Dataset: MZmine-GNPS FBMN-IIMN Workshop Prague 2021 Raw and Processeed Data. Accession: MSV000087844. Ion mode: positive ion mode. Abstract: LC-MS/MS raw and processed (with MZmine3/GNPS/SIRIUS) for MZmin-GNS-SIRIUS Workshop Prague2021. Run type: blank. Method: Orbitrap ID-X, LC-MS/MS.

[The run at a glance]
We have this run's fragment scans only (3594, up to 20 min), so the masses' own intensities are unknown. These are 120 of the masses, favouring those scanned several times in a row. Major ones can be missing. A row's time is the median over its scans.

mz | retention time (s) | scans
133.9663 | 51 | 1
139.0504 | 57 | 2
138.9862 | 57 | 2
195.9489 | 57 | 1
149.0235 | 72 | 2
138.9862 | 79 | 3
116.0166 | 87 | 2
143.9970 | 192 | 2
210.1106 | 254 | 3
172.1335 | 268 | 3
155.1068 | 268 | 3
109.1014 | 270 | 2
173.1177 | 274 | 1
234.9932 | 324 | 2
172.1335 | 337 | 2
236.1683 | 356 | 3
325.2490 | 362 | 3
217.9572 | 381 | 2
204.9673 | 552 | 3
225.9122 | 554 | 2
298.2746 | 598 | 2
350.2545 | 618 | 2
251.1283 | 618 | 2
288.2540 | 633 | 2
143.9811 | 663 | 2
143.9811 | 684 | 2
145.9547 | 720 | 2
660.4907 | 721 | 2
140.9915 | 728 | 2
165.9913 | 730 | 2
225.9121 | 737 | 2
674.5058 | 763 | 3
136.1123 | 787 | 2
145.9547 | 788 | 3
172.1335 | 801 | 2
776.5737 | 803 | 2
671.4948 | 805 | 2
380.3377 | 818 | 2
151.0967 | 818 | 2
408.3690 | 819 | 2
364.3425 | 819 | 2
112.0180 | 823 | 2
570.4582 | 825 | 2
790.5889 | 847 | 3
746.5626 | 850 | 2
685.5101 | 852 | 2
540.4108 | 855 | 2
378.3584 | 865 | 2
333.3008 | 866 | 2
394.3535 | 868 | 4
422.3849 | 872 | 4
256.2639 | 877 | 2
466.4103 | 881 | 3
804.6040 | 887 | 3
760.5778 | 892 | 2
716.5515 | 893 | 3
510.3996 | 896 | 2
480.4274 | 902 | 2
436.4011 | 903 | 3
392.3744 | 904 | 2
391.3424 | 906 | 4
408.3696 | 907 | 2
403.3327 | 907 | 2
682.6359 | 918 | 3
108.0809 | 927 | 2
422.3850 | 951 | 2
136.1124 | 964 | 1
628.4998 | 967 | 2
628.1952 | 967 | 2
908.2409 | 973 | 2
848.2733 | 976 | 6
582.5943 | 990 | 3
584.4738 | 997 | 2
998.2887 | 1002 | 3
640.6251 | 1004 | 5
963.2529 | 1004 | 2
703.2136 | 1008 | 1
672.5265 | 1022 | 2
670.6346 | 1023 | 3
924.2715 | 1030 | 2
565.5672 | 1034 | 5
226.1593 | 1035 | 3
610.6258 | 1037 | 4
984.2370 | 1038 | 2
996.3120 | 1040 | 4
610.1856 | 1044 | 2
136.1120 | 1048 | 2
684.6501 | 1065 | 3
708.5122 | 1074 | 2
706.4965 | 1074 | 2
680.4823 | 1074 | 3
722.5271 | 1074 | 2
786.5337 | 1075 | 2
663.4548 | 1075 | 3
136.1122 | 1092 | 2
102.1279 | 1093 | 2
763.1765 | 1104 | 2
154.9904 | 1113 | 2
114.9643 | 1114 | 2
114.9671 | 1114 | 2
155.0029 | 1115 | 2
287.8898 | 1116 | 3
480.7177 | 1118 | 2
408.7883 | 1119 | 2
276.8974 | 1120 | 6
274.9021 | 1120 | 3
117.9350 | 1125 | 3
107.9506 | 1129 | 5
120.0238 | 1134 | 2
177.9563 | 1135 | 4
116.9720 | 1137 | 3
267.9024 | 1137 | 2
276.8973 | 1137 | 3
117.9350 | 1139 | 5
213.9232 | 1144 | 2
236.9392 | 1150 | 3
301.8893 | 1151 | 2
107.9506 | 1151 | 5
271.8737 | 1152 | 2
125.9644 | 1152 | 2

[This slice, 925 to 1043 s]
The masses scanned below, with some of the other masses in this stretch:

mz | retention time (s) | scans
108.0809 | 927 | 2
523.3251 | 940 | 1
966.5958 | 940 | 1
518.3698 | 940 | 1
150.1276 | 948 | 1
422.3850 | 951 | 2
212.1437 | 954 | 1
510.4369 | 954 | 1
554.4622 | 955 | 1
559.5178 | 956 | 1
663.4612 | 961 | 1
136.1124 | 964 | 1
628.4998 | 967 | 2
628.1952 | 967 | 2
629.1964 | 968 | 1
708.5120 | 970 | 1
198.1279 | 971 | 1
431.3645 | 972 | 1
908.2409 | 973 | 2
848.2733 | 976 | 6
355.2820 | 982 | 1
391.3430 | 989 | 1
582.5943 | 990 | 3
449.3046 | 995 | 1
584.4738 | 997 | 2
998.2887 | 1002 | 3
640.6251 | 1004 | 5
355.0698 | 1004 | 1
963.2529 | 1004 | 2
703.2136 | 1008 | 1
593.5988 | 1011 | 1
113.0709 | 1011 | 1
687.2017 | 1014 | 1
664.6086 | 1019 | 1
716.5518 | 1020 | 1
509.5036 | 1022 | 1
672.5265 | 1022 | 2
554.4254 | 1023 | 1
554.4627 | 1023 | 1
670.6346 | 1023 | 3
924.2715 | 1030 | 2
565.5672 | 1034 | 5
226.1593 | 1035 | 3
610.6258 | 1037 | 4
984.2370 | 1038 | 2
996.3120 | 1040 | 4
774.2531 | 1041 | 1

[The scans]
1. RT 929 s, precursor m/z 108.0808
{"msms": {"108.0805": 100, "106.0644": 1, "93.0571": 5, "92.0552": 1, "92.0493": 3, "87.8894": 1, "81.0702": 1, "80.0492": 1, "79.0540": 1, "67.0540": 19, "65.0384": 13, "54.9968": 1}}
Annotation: Ion formula C7H10N+; adduct and structure open.
Peaks: 108.0805: C7H10N+ (precursor) | 93.0571: C6H7N+• | 92.0493: C6H6N+ (loss of CH4) | 80.0492: C5H6N+ (loss of C2H4) | 79.0540: C6H7+ (loss of CH3N) | 67.0540: C5H7+ (loss of C2H3N) | 65.0384: C5H5+ (loss of C2H5N)

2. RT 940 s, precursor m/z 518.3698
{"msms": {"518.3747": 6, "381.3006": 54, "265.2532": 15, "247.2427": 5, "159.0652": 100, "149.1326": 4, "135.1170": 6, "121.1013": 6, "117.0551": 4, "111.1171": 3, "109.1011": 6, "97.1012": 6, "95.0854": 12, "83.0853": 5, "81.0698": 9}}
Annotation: Ion formula C27H52NO8+; adduct and structure open.
Peaks: 381.3006: C26H39NO+• | 159.0652: C7H11O4+ | 135.1170: C10H15+ | 121.1013: C9H13+ | 109.1011: C8H13+ | 97.1012: C7H13+ | 95.0854: C7H11+ | 83.0853: C6H11+ | 81.0698: C6H9+

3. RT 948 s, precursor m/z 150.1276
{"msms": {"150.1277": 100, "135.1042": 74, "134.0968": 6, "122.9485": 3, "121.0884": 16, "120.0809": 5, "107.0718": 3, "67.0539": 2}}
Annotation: Ion formula C10H16N+; adduct and structure open.
Peaks: 150.1277: C10H16N+ (precursor) | 135.1042: C9H13N+• | 134.0968: C9H12N+ (loss of CH4) | 121.0884: C8H11N+• | 120.0809: C8H10N+ (loss of C2H6)

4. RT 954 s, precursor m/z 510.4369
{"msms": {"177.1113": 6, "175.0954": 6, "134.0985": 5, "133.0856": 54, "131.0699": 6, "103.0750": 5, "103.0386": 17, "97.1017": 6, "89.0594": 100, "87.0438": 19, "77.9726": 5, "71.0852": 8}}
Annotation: [M+NH4]+ of C27H56O7; a weak lead is CCCCCCCCCCCCCCCOCCOCCOCCOCCOCCOCCO or something close to it.
Peaks: 175.0954: C8H15O4+ | 131.0699: C6H11O3+ | 103.0750: C5H11O2+ | 103.0386: C4H7O3+ | 97.1017: C7H13+ | 87.0438: C4H7O2+ | 71.0852: C5H11+

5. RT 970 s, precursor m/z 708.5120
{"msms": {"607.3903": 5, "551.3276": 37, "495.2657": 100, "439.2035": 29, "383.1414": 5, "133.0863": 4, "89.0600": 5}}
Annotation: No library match. Ranked ion formulas (unconfirmed): C44H71NO4P+ 0.14.

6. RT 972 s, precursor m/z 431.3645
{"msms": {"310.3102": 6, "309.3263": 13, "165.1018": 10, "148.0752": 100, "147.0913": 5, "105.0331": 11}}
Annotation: C27H47N2O2+; most likely C27H46N2O2 as [M+H]+. No structure assigned.
Peaks: 310.3102: C20H40NO+ | 309.3263: C20H41N2+ | 165.1018: C9H13N2O+ | 148.0752: C9H10NO+ | 147.0913: C9H11N2+ | 105.0331: C7H5O+

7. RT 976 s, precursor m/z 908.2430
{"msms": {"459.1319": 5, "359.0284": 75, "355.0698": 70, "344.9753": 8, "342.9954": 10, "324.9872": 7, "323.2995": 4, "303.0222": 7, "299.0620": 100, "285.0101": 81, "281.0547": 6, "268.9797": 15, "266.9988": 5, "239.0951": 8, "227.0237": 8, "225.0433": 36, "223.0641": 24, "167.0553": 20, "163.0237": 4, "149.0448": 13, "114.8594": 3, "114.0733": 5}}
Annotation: Likely siloxane background ion.

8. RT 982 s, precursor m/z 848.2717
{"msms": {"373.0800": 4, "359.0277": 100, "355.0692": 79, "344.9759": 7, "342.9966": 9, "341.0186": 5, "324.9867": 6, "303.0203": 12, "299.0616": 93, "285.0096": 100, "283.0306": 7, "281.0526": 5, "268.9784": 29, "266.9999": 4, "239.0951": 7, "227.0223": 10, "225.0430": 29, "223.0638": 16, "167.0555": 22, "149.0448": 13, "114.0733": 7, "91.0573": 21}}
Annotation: Likely siloxane background ion.

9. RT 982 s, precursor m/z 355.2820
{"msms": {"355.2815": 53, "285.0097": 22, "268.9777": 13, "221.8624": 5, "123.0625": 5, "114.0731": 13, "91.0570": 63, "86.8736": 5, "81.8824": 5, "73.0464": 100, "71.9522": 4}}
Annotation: Likely siloxane background ion.

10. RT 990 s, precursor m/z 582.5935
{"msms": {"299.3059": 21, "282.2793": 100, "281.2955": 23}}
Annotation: Ion formula probably C36H76N3O2+.
Peaks: 299.3059: C18H39N2O+ | 282.2793: C18H36NO+ | 281.2955: C18H37N2+
Structure candidates for C36H72N2O2 [M+NH4]+, most likely first: N-[2-(hexadecanoylamino)ethyl]octadecanamide, CCCCCCCCCCCCCCCCCC(=O)NCCNC(=O)CCCCCCCCCCCCCCC 0.43 | not listed 0.57

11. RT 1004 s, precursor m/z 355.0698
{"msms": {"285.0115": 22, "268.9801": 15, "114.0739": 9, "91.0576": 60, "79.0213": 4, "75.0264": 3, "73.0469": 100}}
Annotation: Likely siloxane background ion.

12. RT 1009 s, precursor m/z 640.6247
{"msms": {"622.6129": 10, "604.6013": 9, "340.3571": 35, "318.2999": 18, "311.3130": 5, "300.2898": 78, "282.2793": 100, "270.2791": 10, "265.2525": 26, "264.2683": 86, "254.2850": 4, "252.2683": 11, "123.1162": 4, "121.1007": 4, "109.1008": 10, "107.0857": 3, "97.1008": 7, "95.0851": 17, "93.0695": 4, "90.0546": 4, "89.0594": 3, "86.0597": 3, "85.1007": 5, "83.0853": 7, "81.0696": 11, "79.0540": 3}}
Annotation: Probably Cer 40:0;O3, C40H81NO4, as [M+H]+.
Peaks: 622.6129: C40H80NO3+ (loss of H2O) | 604.6013: C40H78NO2+ (loss of 2 H2O) | 340.3571: C22H46NO+ | 318.2999: C18H40NO3+ | 300.2898: C18H38NO2+ | 282.2793: C18H36NO+ | 270.2791: C17H36NO+ | 265.2525: C18H33O+ | 264.2683: C18H34N+ | 252.2683: C17H34N+ | 123.1162: C9H15+ | 121.1007: C9H13+ | 109.1008: C8H13+ | 97.1008: C7H13+ | 95.0851: C7H11+ | 85.1007: C6H13+ | 83.0853: C6H11+ | 81.0696: C6H9+

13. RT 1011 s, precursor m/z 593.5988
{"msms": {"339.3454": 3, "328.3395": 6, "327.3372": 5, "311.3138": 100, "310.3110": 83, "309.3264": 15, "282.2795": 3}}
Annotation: Ion formula probably C38H77N2O2+. This spectrum alone may not be enough to confirm it. Some main peaks are unassigned, so the spectrum may be mixed.

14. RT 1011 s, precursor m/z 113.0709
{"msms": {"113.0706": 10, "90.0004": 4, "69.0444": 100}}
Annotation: [M+H]+ of C5H8N2O; a weak lead is OCCn1ccnc1 or something close to it. Likely class: Azoles.
Peaks: 113.0706: C5H9N2O+ (precursor) | 69.0444: C3H5N2+ (loss of C2H4O)
Structure candidates for C5H8N2O [M+H]+, most likely first: OCCn1ccnc1 0.36 | not listed 0.64

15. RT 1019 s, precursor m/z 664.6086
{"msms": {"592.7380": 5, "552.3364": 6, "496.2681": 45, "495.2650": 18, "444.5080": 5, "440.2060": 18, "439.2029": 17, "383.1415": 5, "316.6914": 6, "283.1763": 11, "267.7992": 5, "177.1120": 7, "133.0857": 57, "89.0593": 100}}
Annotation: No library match. No formula scored well.

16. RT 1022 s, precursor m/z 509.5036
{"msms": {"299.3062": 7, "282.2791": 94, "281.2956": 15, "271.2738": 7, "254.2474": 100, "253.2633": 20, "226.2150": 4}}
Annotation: C32H65N2O2+; most likely C32H64N2O2 as [M+H]+. No structure assigned. Likely class: Fatty Acyls.
Peaks: 299.3062: C18H39N2O+ | 282.2791: C18H36NO+ | 281.2956: C18H37N2+ | 271.2738: C16H35N2O+ | 254.2474: C16H32NO+ | 253.2633: C16H33N2+
Structure candidates for C32H64N2O2 [M+H]+, most likely first: N-[2-(tetradecanoylamino)ethyl]hexadecanamide, CCCCCCCCCCCCCCCC(=O)NCCNC(=O)CCCCCCCCCCCCC 0.50 | not listed 0.50

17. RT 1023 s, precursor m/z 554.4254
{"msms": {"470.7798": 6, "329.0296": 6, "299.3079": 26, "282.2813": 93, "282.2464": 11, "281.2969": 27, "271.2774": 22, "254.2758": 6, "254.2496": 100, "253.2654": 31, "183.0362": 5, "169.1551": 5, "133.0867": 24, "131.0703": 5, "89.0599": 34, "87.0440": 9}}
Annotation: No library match. No formula scored well.

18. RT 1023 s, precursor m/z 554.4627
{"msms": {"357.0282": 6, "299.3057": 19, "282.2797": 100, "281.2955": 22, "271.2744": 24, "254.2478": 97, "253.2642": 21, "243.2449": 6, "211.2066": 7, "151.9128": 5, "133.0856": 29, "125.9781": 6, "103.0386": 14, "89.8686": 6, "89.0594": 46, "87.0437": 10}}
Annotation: Ion formula C29H64NO8+; adduct and structure open.
Peaks: 254.2478: C16H32NO+ | 103.0386: C4H7O3+ | 87.0437: C4H7O2+

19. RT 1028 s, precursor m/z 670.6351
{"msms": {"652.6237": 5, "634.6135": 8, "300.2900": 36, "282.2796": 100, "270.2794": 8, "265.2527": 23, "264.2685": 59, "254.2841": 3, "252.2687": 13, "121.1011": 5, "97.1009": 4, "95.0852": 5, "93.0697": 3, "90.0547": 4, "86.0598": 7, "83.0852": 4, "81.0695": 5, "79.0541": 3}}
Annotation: Ion formula C41H84NO5+; adduct and structure open.
Peaks: 652.6237: C41H82NO4+ (loss of H2O) | 634.6135: C41H80NO3+ (loss of 2 H2O) | 300.2900: C18H38NO2+ | 270.2794: C17H36NO+ | 265.2527: C18H33O+ | 264.2685: C18H34N+ | 252.2687: C17H34N+ | 121.1011: C9H13+ | 95.0852: C7H11+ | 90.0547: C3H8NO2+ | 86.0598: C4H8NO+ | 83.0852: C6H11+ | 81.0695: C6H9+

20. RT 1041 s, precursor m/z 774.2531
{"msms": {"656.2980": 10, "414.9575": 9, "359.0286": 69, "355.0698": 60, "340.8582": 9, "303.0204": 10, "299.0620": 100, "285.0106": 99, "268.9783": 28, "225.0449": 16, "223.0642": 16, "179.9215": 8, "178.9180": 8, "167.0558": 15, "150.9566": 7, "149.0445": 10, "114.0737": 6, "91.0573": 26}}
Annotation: Likely siloxane background ion.

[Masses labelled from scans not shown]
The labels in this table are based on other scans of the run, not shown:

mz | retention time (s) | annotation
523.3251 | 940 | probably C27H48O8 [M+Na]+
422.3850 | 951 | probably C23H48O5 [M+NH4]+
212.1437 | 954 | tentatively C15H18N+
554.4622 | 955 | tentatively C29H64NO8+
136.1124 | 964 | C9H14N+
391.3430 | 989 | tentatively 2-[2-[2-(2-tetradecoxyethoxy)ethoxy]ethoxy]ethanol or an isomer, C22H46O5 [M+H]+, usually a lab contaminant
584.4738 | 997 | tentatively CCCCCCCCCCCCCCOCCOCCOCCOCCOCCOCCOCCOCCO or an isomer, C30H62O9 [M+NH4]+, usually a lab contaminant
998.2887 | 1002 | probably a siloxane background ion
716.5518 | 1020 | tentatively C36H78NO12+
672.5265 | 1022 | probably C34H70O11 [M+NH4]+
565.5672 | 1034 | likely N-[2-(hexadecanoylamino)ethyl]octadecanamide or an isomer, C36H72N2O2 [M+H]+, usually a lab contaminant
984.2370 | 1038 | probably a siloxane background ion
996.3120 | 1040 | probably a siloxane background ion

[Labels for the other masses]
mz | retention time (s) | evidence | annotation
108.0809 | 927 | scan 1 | C7H10N+
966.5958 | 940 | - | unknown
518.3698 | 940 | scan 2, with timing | probably [M+NH4]+ of the molecule that gives 523.3251 (C27H48O8)
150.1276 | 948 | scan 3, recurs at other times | C10H16N+ (perhaps background, or a peak's tail)
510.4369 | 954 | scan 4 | tentatively CCCCCCCCCCCCCCCOCCOCCOCCOCCOCCOCCO or an isomer, C27H56O7 [M+NH4]+, usually a lab contaminant
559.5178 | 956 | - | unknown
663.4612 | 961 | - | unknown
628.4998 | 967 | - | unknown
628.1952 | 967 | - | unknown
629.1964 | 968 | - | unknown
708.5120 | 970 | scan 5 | unknown
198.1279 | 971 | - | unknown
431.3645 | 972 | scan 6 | probably C27H46N2O2 [M+H]+
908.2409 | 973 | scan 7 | probably a siloxane background ion
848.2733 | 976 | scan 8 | probably a siloxane background ion
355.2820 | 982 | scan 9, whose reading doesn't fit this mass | unknown
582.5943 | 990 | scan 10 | tentatively C36H76N3O2+
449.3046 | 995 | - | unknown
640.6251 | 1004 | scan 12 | likely Cer 40:0;O3, C40H81NO4 [M+H]+
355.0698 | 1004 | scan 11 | probably a siloxane background ion
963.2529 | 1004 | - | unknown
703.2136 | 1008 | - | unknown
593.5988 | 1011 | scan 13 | tentatively C38H77N2O2+ (the spectrum may be mixed)
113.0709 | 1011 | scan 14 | tentatively OCCn1ccnc1 or an isomer, C5H8N2O [M+H]+
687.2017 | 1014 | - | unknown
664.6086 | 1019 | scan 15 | unknown
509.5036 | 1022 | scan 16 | probably C32H64N2O2 [M+H]+
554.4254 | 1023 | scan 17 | unknown
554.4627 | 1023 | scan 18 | C29H64NO8+
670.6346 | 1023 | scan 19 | C41H84NO5+
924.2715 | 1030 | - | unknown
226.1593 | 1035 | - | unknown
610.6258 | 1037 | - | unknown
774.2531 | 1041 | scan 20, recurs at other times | probably a siloxane background ion (perhaps background, or a peak's tail)

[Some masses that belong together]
- At 940 s, 2 masses probably come from one molecule, C27H48O8: 523.3251 [M+Na]+ and 518.3698 [M+NH4]+.